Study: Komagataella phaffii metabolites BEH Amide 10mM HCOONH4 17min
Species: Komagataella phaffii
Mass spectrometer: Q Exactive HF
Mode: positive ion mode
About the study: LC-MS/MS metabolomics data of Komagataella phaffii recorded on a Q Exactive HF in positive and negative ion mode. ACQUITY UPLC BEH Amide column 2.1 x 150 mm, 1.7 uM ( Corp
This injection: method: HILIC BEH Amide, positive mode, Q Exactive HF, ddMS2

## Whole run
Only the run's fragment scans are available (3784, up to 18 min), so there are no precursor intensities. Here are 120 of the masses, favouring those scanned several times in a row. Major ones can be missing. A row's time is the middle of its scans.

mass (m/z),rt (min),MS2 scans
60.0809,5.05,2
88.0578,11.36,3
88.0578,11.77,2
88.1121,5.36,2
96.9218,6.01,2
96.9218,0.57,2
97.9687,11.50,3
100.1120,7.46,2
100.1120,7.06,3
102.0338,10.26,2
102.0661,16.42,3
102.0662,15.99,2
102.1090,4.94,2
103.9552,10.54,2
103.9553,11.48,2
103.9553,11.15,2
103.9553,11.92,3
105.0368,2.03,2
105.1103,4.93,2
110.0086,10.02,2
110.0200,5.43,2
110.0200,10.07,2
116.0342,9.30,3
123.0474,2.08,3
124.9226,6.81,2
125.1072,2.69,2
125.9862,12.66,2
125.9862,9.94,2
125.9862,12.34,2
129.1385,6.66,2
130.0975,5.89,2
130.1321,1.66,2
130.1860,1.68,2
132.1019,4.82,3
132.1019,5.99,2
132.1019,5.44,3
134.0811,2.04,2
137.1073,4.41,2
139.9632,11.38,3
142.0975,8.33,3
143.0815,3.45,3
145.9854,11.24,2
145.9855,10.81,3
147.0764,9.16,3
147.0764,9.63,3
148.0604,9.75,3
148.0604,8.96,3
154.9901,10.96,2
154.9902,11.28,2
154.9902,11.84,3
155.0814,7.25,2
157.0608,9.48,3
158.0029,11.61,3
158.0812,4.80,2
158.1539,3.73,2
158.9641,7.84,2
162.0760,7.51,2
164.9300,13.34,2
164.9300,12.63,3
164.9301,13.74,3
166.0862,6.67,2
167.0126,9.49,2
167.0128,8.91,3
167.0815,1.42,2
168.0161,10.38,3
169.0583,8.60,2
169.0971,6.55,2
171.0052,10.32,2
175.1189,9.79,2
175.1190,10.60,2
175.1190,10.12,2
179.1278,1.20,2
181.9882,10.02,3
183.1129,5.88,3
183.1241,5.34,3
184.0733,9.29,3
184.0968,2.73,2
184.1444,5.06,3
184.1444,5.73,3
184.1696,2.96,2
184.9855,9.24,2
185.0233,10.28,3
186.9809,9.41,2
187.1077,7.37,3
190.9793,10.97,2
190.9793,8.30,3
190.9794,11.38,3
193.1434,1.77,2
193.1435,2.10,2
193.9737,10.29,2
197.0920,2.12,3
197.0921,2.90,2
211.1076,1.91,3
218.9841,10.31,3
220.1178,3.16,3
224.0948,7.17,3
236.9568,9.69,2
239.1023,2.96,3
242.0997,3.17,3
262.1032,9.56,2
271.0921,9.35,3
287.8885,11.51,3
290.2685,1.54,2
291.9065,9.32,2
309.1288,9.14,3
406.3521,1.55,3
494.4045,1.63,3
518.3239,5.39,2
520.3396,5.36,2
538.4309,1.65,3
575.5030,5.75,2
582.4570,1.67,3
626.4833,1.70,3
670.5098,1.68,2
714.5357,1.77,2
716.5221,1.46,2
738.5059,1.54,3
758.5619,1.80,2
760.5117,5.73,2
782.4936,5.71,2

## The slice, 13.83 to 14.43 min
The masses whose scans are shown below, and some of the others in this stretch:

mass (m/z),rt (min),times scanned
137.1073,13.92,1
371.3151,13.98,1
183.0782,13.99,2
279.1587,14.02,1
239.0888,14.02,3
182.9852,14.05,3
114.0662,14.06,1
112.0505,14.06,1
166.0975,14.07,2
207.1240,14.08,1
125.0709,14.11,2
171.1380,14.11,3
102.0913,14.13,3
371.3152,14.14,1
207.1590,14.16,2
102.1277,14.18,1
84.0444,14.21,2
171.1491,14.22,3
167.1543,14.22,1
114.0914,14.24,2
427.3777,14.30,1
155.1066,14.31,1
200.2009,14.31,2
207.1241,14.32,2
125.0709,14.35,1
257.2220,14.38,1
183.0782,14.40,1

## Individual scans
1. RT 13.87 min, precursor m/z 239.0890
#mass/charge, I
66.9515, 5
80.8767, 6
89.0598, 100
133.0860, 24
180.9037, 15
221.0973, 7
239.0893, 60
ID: Likely formula C10H16O5 ([M+Na]+, ion C10H16NaO5+). Estimated probability 0.71.
Peak assignments: m/z 89.0598 C4H9O2+ (loss of C6H7NaO3); m/z 133.0860 C6H13O3+ (loss of C4H3NaO2); m/z 239.0893 C10H16NaO5+ (precursor)

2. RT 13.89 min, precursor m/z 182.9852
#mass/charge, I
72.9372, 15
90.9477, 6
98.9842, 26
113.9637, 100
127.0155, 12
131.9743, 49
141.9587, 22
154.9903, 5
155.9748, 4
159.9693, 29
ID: Reads as inorganic or metal-containing ion. Estimated probability 0.80.

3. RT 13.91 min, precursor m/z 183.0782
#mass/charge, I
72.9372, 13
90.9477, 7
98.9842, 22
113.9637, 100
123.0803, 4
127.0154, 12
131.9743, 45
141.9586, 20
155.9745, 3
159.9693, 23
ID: Best ion formula, uncertain: C6H16O4P+. Some main peaks are unassigned, so the spectrum may be mixed.

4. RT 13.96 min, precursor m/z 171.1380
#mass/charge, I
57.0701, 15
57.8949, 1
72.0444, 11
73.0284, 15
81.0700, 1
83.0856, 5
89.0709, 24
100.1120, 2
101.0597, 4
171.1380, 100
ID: Likely formula C10H18O2 ([M+H]+, ion C10H19O2+). Estimated probability 0.95.
Ranked candidates for C10H18O2 [M+H]+: 3-hexenyl butyrate, CCC=CCCOC(=O)CCC (0.12); heptyl prop-2-enoate, C=CC(=O)OCCCCCCC (0.06); 3Z-Hexenyl isobutyrate, CCC=CCCOC(=O)C(C)C (0.05); not listed (0.77)
Peak assignments: m/z 57.0701 C4H9+ (loss of C6H10O2); m/z 73.0284 C3H5O2+ (loss of C7H14); m/z 81.0700 C6H9+ (loss of C4H10O2); m/z 83.0856 C6H11+ (loss of C4H8O2); m/z 101.0597 C5H9O2+ (loss of C5H10); m/z 171.1380 C10H19O2+ (precursor)

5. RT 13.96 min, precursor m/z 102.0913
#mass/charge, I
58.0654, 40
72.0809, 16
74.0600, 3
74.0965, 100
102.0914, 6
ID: Ion formula C5H12NO+; adduct and structure open. Estimated probability 0.94.
Peak assignments: m/z 58.0654 C3H8N+ (loss of C2H4O); m/z 72.0809 C4H10N+ (loss of CH2O); m/z 74.0965 C4H12N+ (loss of CO); m/z 102.0914 C5H12NO+ (precursor)

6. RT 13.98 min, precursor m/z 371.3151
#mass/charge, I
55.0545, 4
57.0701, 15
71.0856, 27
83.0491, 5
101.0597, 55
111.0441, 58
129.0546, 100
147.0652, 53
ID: C22H42O4, seen as [M+H]+. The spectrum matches Di(2-ethylhexyl) adipate, CCCCC(CC)COC(=O)CCCCC(=O)OCC(CC)CCCC (MSI level 2). Regioisomers cannot be ruled out by MS2. (Fatty Acyls).
Peak assignments: m/z 55.0545 C4H7+; m/z 57.0701 C4H9+ (*CCCC); m/z 71.0856 C5H11+; m/z 83.0491 C5H7O+; m/z 101.0597 C5H9O2+; m/z 111.0441 C6H7O2+; m/z 129.0546 C6H9O3+; m/z 147.0652 C6H11O4+

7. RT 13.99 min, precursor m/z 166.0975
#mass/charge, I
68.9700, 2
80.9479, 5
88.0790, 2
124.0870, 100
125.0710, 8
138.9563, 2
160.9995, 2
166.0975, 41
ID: Likely formula C8H11N3O ([M+H]+, ion C8H12N3O+). Estimated probability 0.98. Class: Organonitrogen compounds.
Ranked candidates for C8H11N3O [M+H]+: N-(2,5-dimethylpyrimidin-4-yl)acetamide, CC(=O)Nc1nc(C)ncc1C (in silico) (0.08); N-(2,6-dimethylpyrimidin-4-yl)acetamide, CC(=O)Nc1cc(C)nc(C)n1 (in silico) (0.06); N-(4,6-dimethylpyrimidin-2-yl)acetamide, CC(=O)Nc1nc(C)cc(C)n1 (0.06); not listed (0.80)
Peak assignments: m/z 124.0870 C6H10N3+ (loss of C2H2O); m/z 125.0710 C6H9N2O+ (loss of C2H3N); m/z 166.0975 C8H12N3O+ (precursor)

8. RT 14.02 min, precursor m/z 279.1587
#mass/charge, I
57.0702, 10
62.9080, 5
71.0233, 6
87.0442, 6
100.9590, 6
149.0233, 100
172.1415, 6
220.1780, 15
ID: Tentatively Dibutyl phthalate, CCCCOC(=O)c1ccccc1C(=O)OCCCC or a related isomer (C16H22O4, [M+H]+). Estimated probability 0.53. Class: Benzene and substituted derivatives.
Peak assignments: m/z 57.0702 C4H9+; m/z 87.0442 C4H7O2+ (loss of C12H16O2); m/z 149.0233 C8H5O3+ (loss of C8H18O)

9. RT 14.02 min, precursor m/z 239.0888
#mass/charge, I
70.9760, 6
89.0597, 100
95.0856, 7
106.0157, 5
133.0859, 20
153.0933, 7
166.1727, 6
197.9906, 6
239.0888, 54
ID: Likely formula C10H16O5 ([M+Na]+, ion C10H16NaO5+). A better scan would help confirm this. Estimated probability 0.70.
Peak assignments: m/z 89.0597 C4H9O2+ (loss of C6H7NaO3); m/z 95.0856 C7H11+ (loss of C3H5NaO5); m/z 133.0859 C6H13O3+ (loss of C4H3NaO2); m/z 239.0888 C10H16NaO5+ (precursor)

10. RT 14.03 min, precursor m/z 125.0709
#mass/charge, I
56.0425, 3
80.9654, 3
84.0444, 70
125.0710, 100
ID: Ion formula C6H9N2O+; adduct and structure open. Estimated probability 0.98.
Peak assignments: m/z 84.0444 C4H6NO+ (loss of C2H3N); m/z 125.0710 C6H9N2O+ (precursor)

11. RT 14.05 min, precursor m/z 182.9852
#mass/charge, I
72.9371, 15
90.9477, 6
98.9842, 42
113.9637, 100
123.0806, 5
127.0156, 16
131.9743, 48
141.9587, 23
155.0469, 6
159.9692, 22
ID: Reads as inorganic or metal-containing ion. Estimated probability 0.80.

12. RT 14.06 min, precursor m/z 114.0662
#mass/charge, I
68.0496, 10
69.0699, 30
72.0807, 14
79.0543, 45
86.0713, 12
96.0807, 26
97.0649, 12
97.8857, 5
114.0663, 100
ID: Ion formula C4H8N3O+; adduct and structure open. A better scan would help confirm this.

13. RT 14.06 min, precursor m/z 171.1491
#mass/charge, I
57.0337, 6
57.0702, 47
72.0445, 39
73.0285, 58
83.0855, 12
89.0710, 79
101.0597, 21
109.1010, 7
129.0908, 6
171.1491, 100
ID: Likely formula C9H18N2O ([M+H]+, ion C9H19N2O+). Estimated probability 0.89.
Ranked candidates for C9H18N2O [M+H]+: 3-Cyclohexyl-1,1-dimethylurea, CN(C)C(=O)NC1CCCCC1 (0.14); not listed (0.86)
Peak assignments: m/z 57.0337 C3H5O+ (loss of C6H14N2); m/z 57.0702 C4H9+ (loss of C5H10N2O); m/z 72.0445 C3H6NO+ (loss of C6H13N); m/z 83.0855 C6H11+ (loss of C3H8N2O); m/z 89.0710 C3H9N2O+ (loss of C6H10); m/z 109.1010 C8H13+ (loss of CH6N2O); m/z 171.1491 C9H19N2O+ (precursor)

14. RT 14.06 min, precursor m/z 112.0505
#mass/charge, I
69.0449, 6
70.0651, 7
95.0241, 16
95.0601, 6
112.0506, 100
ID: Likely formula C4H5N3O ([M+H]+, ion C4H6N3O+). Estimated probability 0.98.
Ranked candidates for C4H5N3O [M+H]+: Cytosine, N=c1ccnc(O)[nH]1 (0.41); Imexon, NC1=NC(=O)N2CC12 (0.04); not listed (0.55)
Peak assignments: m/z 69.0449 C3H5N2+ (loss of HNCO); m/z 95.0241 C4H3N2O+ (loss of NH3); m/z 112.0506 C4H6N3O+ (precursor)

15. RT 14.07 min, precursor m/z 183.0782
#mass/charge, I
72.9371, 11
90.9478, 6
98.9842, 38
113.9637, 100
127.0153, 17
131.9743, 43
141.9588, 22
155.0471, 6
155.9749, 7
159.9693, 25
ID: Best ion formula, uncertain: C6H16O4P+. Some main peaks are unassigned, so the spectrum may be mixed.

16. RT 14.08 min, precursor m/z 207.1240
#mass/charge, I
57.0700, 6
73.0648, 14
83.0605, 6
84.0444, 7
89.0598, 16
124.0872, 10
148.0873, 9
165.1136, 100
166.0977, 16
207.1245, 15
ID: Ion formula C10H15N4O+; adduct and structure open. Estimated probability 0.99.
Peak assignments: m/z 57.0700 C4H9+ (loss of C6H6N4O); m/z 73.0648 C4H9O+ (loss of C6H6N4); m/z 83.0605 C4H7N2+ (loss of C6H8N2O); m/z 84.0444 C4H6NO+ (loss of C6H9N3); m/z 124.0872 C6H10N3+ (loss of C4H5NO); m/z 148.0873 C8H10N3+ (loss of C2H5NO); m/z 165.1136 C8H13N4+ (loss of C2H2O); m/z 166.0977 C8H12N3O+ (loss of C2H3N); m/z 207.1245 C10H15N4O+ (precursor)

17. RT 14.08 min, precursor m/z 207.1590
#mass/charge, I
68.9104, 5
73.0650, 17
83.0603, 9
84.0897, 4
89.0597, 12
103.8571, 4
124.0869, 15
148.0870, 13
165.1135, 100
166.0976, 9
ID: Likely formula C10H22O4 ([M+H]+, ion C10H23O4+).

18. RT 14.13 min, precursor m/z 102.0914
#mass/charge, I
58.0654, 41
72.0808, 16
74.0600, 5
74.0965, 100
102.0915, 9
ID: Ion formula C5H12NO+; adduct and structure open. Estimated probability 0.94.
Peak assignments: m/z 58.0654 C3H8N+ (loss of C2H4O); m/z 72.0808 C4H10N+ (loss of CH2O); m/z 74.0600 C3H8NO+ (loss of C2H4); m/z 74.0965 C4H12N+ (loss of CO); m/z 102.0915 C5H12NO+ (precursor)

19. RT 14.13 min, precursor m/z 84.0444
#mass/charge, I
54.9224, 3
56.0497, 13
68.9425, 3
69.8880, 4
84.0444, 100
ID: Likely formula C4H5NO ([M+H]+, ion C4H6NO+). Estimated probability 0.90.
Ranked candidates for C4H5NO [M+H]+: allyl isocyanate, C=CCN=C=O (0.08); 3-methylideneazetidin-2-one, C=C1CNC1=O (0.05); 3-ethenylaziridin-2-one, C=CC1NC1=O (0.04); not listed (0.83)
Peak assignments: m/z 56.0497 C3H6N+ (loss of CO); m/z 84.0444 C4H6NO+ (precursor)

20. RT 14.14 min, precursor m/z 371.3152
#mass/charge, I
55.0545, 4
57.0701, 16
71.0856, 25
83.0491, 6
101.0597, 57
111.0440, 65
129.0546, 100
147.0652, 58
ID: Putatively Di(2-ethylhexyl) adipate (C22H42O4, [M+H]+): CCCCC(CC)COC(=O)CCCCC(=O)OCC(CC)CCCC. (Fatty Acyls).
Peak assignments: m/z 55.0545 C4H7+; m/z 57.0701 C4H9+ (*CCCC); m/z 71.0856 C5H11+; m/z 83.0491 C5H7O+; m/z 101.0597 C5H9O2+; m/z 111.0440 C6H7O2+; m/z 129.0546 C6H9O3+; m/z 147.0652 C6H11O4+

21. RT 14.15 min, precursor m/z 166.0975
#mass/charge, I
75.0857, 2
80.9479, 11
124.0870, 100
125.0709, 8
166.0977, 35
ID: Likely formula C8H11N3O ([M+H]+, ion C8H12N3O+). Estimated probability 0.99. Class: Organonitrogen compounds.
Peak assignments: m/z 124.0870 C6H10N3+ (loss of C2H2O); m/z 125.0709 C6H9N2O+ (loss of C2H3N); m/z 166.0977 C8H12N3O+ (precursor)

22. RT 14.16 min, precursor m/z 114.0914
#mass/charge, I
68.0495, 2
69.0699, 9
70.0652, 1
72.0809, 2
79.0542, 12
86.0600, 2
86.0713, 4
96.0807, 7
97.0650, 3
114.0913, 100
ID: Likely formula C6H11NO ([M+H]+, ion C6H12NO+). Estimated probability 0.87.
Ranked candidates for C6H11NO [M+H]+: Caprolactam, OC1=NCCCCC1 (0.35); not listed (0.65)
Peak assignments: m/z 68.0495 C4H6N+ (loss of C2H6O); m/z 69.0699 C5H9+ (loss of CH3NO); m/z 70.0652 C4H8N+ (loss of C2H4O); m/z 72.0809 C4H10N+ (loss of C2H2O); m/z 79.0542 C6H7+ (loss of H2O + NH3); m/z 86.0600 C4H8NO+ (loss of C2H4); m/z 96.0807 C6H10N+ (loss of H2O); m/z 97.0650 C6H9O+ (loss of NH3); m/z 114.0913 C6H12NO+ (precursor)

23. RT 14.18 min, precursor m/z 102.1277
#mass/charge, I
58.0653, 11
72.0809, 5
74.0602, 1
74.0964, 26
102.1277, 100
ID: Likely formula C6H15N ([M+H]+, ion C6H16N+). Estimated probability 0.92. Class: Organonitrogen compounds.
Ranked candidates for C6H15N [M+H]+: Triethylamine, CCN(CC)CC (0.45); not listed (0.55)
Peak assignments: m/z 58.0653 C3H8N+ (loss of C3H8); m/z 72.0809 C4H10N+ (loss of C2H6); m/z 74.0964 C4H12N+ (loss of C2H4); m/z 102.1277 C6H16N+ (precursor)

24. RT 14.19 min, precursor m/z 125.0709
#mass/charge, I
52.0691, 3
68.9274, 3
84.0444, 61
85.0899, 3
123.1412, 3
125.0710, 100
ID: Ion formula C6H9N2O+; adduct and structure open. Estimated probability 0.99.
Peak assignments: m/z 84.0444 C4H6NO+ (loss of C2H3N); m/z 125.0710 C6H9N2O+ (precursor)

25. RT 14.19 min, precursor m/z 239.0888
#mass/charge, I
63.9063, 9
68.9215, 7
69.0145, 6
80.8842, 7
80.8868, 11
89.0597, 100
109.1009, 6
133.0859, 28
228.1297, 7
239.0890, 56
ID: Best ion formula, uncertain: C10H16NaO5+. This spectrum alone may not be enough to confirm it. Estimated probability 0.64.
Peak assignments: m/z 89.0597 C4H9O2+ (loss of C6H7NaO3); m/z 109.1009 C8H13+ (loss of C2H3NaO5); m/z 133.0859 C6H13O3+ (loss of C4H3NaO2); m/z 239.0890 C10H16NaO5+ (precursor)

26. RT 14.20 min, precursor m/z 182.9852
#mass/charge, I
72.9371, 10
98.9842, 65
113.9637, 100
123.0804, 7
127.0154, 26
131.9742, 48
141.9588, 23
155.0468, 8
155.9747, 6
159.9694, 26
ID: Reads as inorganic or metal-containing ion. Estimated probability 0.80.

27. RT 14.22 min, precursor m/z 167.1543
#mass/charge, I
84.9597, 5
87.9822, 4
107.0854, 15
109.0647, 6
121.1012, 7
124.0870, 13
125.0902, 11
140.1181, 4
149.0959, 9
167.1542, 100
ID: Best ion formula, uncertain: C10H19N2+.

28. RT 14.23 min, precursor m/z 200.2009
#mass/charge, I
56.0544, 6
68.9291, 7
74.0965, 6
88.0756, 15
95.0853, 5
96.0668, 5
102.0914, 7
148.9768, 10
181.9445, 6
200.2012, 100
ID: Likely formula C12H25NO ([M+H]+, ion C12H26NO+).

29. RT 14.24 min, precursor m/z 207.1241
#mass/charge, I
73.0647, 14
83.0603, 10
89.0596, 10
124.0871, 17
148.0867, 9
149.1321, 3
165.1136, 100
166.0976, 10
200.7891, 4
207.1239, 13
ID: Ion formula C10H15N4O+; adduct and structure open. Estimated probability 0.99.
Peak assignments: m/z 73.0647 C4H9O+ (loss of C6H6N4); m/z 83.0603 C4H7N2+ (loss of C6H8N2O); m/z 124.0871 C6H10N3+ (loss of C4H5NO); m/z 148.0867 C8H10N3+ (loss of C2H5NO); m/z 165.1136 C8H13N4+ (loss of C2H2O); m/z 166.0976 C8H12N3O+ (loss of C2H3N); m/z 207.1239 C10H15N4O+ (precursor)

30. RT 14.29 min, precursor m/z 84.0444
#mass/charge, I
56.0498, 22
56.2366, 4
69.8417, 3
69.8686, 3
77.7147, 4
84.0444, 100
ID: Likely formula C4H5NO ([M+H]+, ion C4H6NO+). A better scan would help confirm this. Estimated probability 0.84.
Ranked candidates for C4H5NO [M+H]+: allyl isocyanate, C=CCN=C=O (0.07); 3-methylideneazetidin-2-one, C=C1CNC1=O (0.04); 3-ethenylaziridin-2-one, C=CC1NC1=O (0.03); not listed (0.86)
Peak assignments: m/z 56.0498 C3H6N+ (loss of CO); m/z 84.0444 C4H6NO+ (precursor)

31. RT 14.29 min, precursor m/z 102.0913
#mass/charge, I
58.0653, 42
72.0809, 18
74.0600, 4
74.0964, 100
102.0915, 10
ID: Ion formula C5H12NO+; adduct and structure open. Estimated probability 0.94.
Peak assignments: m/z 58.0653 C3H8N+ (loss of C2H4O); m/z 72.0809 C4H10N+ (loss of CH2O); m/z 74.0600 C3H8NO+ (loss of C2H4); m/z 74.0964 C4H12N+ (loss of CO); m/z 102.0915 C5H12NO+ (precursor)

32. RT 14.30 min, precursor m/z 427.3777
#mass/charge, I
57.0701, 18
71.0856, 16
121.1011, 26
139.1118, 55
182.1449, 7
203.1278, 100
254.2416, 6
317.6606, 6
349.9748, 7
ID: Likely formula C26H50O4 ([M+H]+, ion C26H51O4+). Estimated probability 0.98. Class: Fatty Acyls.
Peak assignments: m/z 57.0701 C4H9+; m/z 71.0856 C5H11+; m/z 121.1011 C9H13+; m/z 139.1118 C9H15O+; m/z 203.1278 C10H19O4+

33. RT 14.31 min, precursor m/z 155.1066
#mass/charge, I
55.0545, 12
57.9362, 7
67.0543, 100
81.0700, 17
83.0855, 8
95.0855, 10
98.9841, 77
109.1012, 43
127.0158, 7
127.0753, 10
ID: Likely formula C9H14O2 ([M+H]+, ion C9H15O2+). Estimated probability 0.94.
Peak assignments: m/z 55.0545 C4H7+ (loss of C5H8O2); m/z 67.0543 C5H7+ (loss of C4H8O2); m/z 81.0700 C6H9+ (loss of C3H6O2); m/z 83.0855 C6H11+ (loss of C3H4O2); m/z 95.0855 C7H11+ (loss of C2H4O2); m/z 109.1012 C8H13+ (loss of CH2O2); m/z 127.0753 C7H11O2+ (loss of C2H4)

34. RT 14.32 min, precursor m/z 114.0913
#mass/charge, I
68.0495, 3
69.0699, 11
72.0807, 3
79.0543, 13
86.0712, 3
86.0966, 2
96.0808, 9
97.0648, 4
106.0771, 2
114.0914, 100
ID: Likely formula C6H11NO ([M+H]+, ion C6H12NO+). Estimated probability 0.89.
Ranked candidates for C6H11NO [M+H]+: Caprolactam, OC1=NCCCCC1 (0.36); not listed (0.64)
Peak assignments: m/z 68.0495 C4H6N+ (loss of C2H6O); m/z 69.0699 C5H9+ (loss of CH3NO); m/z 72.0807 C4H10N+ (loss of C2H2O); m/z 79.0543 C6H7+ (loss of H2O + NH3); m/z 86.0966 C5H12N+ (loss of CO); m/z 96.0808 C6H10N+ (loss of H2O); m/z 97.0648 C6H9O+ (loss of NH3); m/z 114.0914 C6H12NO+ (precursor)

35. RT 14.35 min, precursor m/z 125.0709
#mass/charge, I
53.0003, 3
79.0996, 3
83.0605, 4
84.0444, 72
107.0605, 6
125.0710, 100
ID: Ion formula C6H9N2O+; adduct and structure open. Estimated probability 1.00.
Peak assignments: m/z 83.0605 C4H7N2+ (loss of C2H2O); m/z 84.0444 C4H6NO+ (loss of C2H3N); m/z 107.0605 C6H7N2+ (loss of H2O); m/z 125.0710 C6H9N2O+ (precursor)

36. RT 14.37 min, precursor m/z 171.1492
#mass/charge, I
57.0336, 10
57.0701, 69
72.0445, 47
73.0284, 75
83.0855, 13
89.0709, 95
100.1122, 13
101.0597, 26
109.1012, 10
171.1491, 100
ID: Likely formula C9H18N2O ([M+H]+, ion C9H19N2O+). Estimated probability 0.90.
Ranked candidates for C9H18N2O [M+H]+: 3-Cyclohexyl-1,1-dimethylurea, CN(C)C(=O)NC1CCCCC1 (0.15); not listed (0.85)
Peak assignments: m/z 57.0336 C3H5O+ (loss of C6H14N2); m/z 57.0701 C4H9+ (loss of C5H10N2O); m/z 72.0445 C3H6NO+ (loss of C6H13N); m/z 83.0855 C6H11+ (loss of C3H8N2O); m/z 89.0709 C3H9N2O+ (loss of C6H10); m/z 100.1122 C6H14N+ (loss of C3H5NO); m/z 109.1012 C8H13+ (loss of CH6N2O); m/z 171.1491 C9H19N2O+ (precursor)

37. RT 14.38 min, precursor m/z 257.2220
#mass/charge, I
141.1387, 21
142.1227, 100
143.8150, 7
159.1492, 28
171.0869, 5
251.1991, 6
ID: Likely formula C14H28N2O2 ([M+H]+, ion C14H29N2O2+). Estimated probability 0.97. Class: Fatty Acyls.
Ranked candidates for C14H28N2O2 [M+H]+: N-[2-(hexanoylamino)ethyl]hexanamide, CCCCCC(=O)NCCNC(=O)CCCCC (0.25); 2-ethyl-N-[2-(2-ethylbutanoylamino)ethyl]butanamide, CCC(CC)C(=O)NCCNC(=O)C(CC)CC (0.06); not listed (0.69)
Peak assignments: m/z 141.1387 C8H17N2+ (loss of C6H12O2); m/z 142.1227 C8H16NO+ (loss of C6H13NO); m/z 159.1492 C8H19N2O+ (loss of C6H10O)

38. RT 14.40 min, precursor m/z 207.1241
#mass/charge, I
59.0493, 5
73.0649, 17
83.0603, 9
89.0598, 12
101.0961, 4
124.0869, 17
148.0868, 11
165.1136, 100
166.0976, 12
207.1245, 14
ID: Ion formula C10H15N4O+; adduct and structure open. Estimated probability 0.99.
Peak assignments: m/z 59.0493 C3H7O+ (loss of C7H8N4); m/z 73.0649 C4H9O+ (loss of C6H6N4); m/z 83.0603 C4H7N2+ (loss of C6H8N2O); m/z 124.0869 C6H10N3+ (loss of C4H5NO); m/z 148.0868 C8H10N3+ (loss of C2H5NO); m/z 165.1136 C8H13N4+ (loss of C2H2O); m/z 166.0976 C8H12N3O+ (loss of C2H3N); m/z 207.1245 C10H15N4O+ (precursor)

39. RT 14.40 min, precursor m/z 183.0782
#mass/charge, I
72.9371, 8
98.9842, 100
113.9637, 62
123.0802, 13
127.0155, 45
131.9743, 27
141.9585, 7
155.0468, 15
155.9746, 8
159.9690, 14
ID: Tentatively Triethyl phosphate, CCOP(=O)(OCC)OCC (C6H15O4P, [M+H]+). This spectrum alone may not be enough to confirm it. Estimated probability 0.68.
Ranked candidates for C6H15O4P [M+H]+: Triethyl phosphate, CCOP(=O)(OCC)OCC (0.68); not listed (0.32)
Peak assignments: m/z 98.9842 H4O4P+ (loss of C6H12); m/z 127.0155 C2H8O4P+ (loss of C4H8); m/z 155.0468 C4H12O4P+ (loss of C2H4)

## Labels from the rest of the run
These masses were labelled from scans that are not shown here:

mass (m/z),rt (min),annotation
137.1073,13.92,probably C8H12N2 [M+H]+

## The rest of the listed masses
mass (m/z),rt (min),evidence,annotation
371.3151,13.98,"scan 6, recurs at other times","putatively Di(2-ethylhexyl) adipate, C22H42O4 [M+H]+, usually a lab contaminant (perhaps background, or a peak's tail)"
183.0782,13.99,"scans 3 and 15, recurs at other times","tentatively C6H16O4P+ (the spectrum may be mixed) (perhaps background, or a peak's tail)"
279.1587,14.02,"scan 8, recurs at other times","tentatively Dibutyl phthalate or an isomer, C16H22O4 [M+H]+, usually a lab contaminant (perhaps background, or a peak's tail)"
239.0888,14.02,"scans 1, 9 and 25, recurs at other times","probably C10H16O5 [M+Na]+ (perhaps background, or a peak's tail)"
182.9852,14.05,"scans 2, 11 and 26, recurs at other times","probably an inorganic or metal-containing ion (perhaps background, or a peak's tail)"
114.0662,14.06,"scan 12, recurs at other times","probably C4H8N3O+ (perhaps background, or a peak's tail)"
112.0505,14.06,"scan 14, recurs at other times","probably C4H5N3O [M+H]+ (perhaps background, or a peak's tail)"
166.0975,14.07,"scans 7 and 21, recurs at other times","probably C8H11N3O [M+H]+ (perhaps background, or a peak's tail)"
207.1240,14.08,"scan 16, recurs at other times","C10H15N4O+ (perhaps background, or a peak's tail)"
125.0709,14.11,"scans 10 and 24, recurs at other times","C6H9N2O+ (perhaps background, or a peak's tail)"
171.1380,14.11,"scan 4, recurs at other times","probably C10H18O2 [M+H]+ (perhaps background, or a peak's tail)"
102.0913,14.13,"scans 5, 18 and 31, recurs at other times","C5H12NO+ (perhaps background, or a peak's tail)"
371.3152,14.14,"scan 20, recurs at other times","putatively Di(2-ethylhexyl) adipate, C22H42O4 [M+H]+, usually a lab contaminant (perhaps background, or a peak's tail)"
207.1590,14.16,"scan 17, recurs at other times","probably C10H22O4 [M+H]+ (perhaps background, or a peak's tail)"
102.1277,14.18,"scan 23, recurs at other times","probably C6H15N [M+H]+ (perhaps background, or a peak's tail)"
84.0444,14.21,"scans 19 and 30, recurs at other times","probably C4H5NO [M+H]+ (perhaps background, or a peak's tail)"
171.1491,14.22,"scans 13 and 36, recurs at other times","probably C9H18N2O [M+H]+ (perhaps background, or a peak's tail)"
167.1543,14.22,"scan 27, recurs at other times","tentatively C10H19N2+ (perhaps background, or a peak's tail)"
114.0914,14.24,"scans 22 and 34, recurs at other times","probably C6H11NO [M+H]+ (perhaps background, or a peak's tail)"
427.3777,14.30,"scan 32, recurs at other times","probably C26H50O4 [M+H]+ (perhaps background, or a peak's tail)"
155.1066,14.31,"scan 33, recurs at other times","probably C9H14O2 [M+H]+ (perhaps background, or a peak's tail)"
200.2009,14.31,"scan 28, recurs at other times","probably C12H25NO [M+H]+ (perhaps background, or a peak's tail)"
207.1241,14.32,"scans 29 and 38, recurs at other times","C10H15N4O+ (perhaps background, or a peak's tail)"
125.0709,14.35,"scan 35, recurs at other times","C6H9N2O+ (perhaps background, or a peak's tail)"
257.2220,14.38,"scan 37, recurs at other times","probably C14H28N2O2 [M+H]+ (perhaps background, or a peak's tail)"
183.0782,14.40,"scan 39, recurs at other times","tentatively Triethyl phosphate, C6H15O4P [M+H]+, usually a lab contaminant (perhaps background, or a peak's tail)"